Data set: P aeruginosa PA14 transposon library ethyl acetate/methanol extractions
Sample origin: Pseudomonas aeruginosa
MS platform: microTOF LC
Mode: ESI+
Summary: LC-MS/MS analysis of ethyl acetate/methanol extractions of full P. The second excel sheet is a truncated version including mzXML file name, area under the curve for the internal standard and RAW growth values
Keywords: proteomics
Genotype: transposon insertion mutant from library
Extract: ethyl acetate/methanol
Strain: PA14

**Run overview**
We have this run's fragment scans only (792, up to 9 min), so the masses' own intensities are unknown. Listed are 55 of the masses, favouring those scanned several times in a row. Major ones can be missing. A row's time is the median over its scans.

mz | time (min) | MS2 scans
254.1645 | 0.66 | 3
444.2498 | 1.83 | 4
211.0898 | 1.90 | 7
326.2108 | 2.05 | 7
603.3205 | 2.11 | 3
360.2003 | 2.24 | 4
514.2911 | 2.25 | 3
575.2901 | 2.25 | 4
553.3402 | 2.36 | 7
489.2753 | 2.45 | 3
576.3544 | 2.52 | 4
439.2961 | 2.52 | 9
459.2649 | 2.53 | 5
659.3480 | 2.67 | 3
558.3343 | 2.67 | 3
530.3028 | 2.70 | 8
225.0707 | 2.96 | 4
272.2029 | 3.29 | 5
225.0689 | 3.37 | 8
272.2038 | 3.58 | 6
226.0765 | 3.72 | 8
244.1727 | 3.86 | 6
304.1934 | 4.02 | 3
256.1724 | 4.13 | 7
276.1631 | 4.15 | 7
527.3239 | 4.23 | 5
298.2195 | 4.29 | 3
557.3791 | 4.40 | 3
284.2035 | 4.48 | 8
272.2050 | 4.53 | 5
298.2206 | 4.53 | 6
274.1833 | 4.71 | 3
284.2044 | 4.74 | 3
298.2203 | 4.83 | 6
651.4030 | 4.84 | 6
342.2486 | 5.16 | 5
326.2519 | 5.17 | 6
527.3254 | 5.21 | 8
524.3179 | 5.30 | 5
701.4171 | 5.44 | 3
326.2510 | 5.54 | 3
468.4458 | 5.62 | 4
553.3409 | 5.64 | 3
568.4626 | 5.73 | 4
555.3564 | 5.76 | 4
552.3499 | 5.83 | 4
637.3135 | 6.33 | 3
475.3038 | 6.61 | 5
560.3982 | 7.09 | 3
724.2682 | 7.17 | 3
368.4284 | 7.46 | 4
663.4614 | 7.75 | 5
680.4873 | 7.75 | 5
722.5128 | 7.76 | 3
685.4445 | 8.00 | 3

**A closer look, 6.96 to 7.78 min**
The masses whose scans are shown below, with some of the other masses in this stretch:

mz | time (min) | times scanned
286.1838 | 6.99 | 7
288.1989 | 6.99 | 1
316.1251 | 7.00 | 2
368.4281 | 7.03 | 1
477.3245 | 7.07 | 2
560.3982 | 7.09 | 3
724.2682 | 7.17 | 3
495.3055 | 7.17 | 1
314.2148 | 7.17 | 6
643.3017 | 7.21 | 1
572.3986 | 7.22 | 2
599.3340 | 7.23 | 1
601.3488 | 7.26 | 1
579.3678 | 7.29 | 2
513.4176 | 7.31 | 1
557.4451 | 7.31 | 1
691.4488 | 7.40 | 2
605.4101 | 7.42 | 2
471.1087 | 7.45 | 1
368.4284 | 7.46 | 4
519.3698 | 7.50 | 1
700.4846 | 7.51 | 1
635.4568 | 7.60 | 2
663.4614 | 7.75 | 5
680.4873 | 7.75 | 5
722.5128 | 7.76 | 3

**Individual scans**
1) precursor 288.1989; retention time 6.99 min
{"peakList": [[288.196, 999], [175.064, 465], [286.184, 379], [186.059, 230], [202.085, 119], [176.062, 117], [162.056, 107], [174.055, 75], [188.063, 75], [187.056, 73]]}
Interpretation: Tentative composition C18H26NO2+. This scan alone may not settle the call.

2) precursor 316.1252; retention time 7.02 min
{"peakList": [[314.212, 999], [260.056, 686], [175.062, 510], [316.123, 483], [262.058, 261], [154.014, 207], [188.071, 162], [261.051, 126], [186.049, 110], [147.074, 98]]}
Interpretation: Tentative composition C17H19ClN3O+. This scan alone may not settle the call.

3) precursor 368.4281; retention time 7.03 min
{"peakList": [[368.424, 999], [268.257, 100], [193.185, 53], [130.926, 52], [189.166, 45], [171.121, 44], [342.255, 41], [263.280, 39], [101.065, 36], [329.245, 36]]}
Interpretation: Tentative composition C25H54N+. This scan alone may not settle the call.

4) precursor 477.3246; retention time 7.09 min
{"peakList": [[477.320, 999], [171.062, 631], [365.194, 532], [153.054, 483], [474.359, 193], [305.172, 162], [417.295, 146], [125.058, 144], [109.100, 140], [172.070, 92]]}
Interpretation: Tentative composition C26H46NaO6+. This scan alone may not settle the call.
Peak formulas, by exact mass:
  153.054: C8H9O3+
  171.062: C6H12NaO4+
  305.172: C16H26NaO4+
  365.194: C18H30NaO6+
  417.295: C24H42NaO4+ loss of C2H4O2
  477.320: precursor

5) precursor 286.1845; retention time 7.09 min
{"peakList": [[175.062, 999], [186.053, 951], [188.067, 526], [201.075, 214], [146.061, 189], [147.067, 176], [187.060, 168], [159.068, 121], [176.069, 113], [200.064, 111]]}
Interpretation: Likely calcium adduct ion: CaC15H29NNa+. This scan alone may not settle the call.

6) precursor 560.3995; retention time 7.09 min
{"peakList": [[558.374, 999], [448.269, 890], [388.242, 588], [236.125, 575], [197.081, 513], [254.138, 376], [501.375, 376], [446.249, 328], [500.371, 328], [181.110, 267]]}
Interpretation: Tentative composition C31H55NNaO6+. This scan alone may not settle the call.
Peak formulas, by exact mass:
  197.081: C10H13O4+
  236.125: C11H19NNaO3+
  388.242: C21H35NNaO4+
  446.249: C23H37NNaO6+
  448.269: C23H39NNaO6+
  500.371: C29H51NNaO4+ loss of C2H4O2

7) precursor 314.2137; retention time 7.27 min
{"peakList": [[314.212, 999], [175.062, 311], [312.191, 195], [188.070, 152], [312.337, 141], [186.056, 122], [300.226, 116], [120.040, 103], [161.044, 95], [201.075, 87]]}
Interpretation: Tentative composition C20H28NO2+.

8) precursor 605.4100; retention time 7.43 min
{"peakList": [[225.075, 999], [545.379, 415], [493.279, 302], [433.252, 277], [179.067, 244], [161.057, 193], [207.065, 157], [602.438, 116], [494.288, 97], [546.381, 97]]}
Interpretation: Tentative composition C33H58NaO8+.
Peak formulas, by exact mass:
  161.057: C8H10NaO2+
  179.067: C8H12NaO3+
  433.252: C23H38NaO6+
  493.279: C25H42NaO8+
  545.379: C31H54NaO6+ loss of C2H4O2

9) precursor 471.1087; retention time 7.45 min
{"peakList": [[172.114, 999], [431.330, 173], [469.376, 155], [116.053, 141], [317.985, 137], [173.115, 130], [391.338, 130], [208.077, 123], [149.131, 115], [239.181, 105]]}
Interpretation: Ion formula C26H16N4NaO4+; adduct and structure open. This ion alone may not settle the call. Much of the strong signal is not assigned to this ion.

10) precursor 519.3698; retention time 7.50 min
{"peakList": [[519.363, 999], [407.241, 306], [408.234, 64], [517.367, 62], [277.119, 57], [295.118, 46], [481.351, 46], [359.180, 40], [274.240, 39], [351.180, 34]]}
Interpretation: Likely formula C29H52O6 ([M+Na]+, ion C29H52NaO6+). This scan alone may not settle the call.
Peak formulas, by exact mass:
  295.118: C13H20NaO6+
  351.180: C17H28NaO6+
  407.241: C21H36NaO6+
  519.363: precursor

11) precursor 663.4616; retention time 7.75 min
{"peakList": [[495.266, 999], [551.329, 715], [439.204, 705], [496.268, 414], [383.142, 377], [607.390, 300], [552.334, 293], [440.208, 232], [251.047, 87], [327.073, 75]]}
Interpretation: [M+H]+ of C42H63O4P, probably Tris(2,4-di-tert-butylphenyl)phosphate, CC(C)(C)c1ccc(OP(=O)(Oc2ccc(C(C)(C)C)cc2C(C)(C)C)Oc2ccc(C(C)(C)C)cc2C(C)(C)C)c(C(C)(C)C)c1.
Peak formulas, by exact mass:
  383.142: C22H24O4P+
  439.204: C26H32O4P+
  495.266: C30H40O4P+
  551.329: C34H48O4P+
  607.390: C38H56O4P+ loss of C4H8
Chance of each structure for C42H63O4P [M+H]+:
  Tris(2,4-di-tert-butylphenyl)phosphate, CC(C)(C)c1ccc(OP(=O)(Oc2ccc(C(C)(C)C)cc2C(C)(C)C)Oc2ccc(C(C)(C)C)cc2C(C)(C)C)c(C(C)(C)C)c1 82%
  something else 18%

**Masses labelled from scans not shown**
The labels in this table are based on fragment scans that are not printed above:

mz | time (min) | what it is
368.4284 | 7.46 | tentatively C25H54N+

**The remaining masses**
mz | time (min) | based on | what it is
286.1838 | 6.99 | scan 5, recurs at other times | probably a calcium adduct ion (perhaps background, or a peak's tail)
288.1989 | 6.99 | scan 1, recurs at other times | tentatively C18H26NO2+ (perhaps background, or a peak's tail)
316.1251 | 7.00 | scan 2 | tentatively C17H19ClN3O+
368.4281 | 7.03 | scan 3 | tentatively C25H54N+
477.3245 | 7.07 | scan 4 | tentatively C26H46NaO6+
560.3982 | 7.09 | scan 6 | tentatively C31H55NNaO6+
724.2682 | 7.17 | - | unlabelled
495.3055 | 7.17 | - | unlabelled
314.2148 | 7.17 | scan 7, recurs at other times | tentatively C20H28NO2+ (perhaps background, or a peak's tail)
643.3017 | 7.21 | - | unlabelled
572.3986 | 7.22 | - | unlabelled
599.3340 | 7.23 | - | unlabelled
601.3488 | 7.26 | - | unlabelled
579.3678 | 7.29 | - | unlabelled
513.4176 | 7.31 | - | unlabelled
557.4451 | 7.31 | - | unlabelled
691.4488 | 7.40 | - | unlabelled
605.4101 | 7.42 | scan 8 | tentatively C33H58NaO8+
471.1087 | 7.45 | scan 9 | probably C26H16N4NaO4+ (the spectrum may be mixed)
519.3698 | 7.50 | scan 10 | probably C29H52O6 [M+Na]+
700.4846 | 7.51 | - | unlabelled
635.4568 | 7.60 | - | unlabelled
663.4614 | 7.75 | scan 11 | likely Tris(2,4-di-tert-butylphenyl)phosphate, C42H63O4P [M+H]+, usually a lab contaminant
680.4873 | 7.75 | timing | probably [M+NH4]+ of the molecule that gives 663.4614 (likely Tris(2,4-di-tert-butylphenyl)phosphate), usually a lab contaminant
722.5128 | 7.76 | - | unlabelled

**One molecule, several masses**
- At 7.75 min, 2 masses probably come from one molecule, likely Tris(2,4-di-tert-butylphenyl)phosphate (C42H63O4P), usually a lab contaminant: 663.4614 [M+H]+ and 680.4873 [M+NH4]+.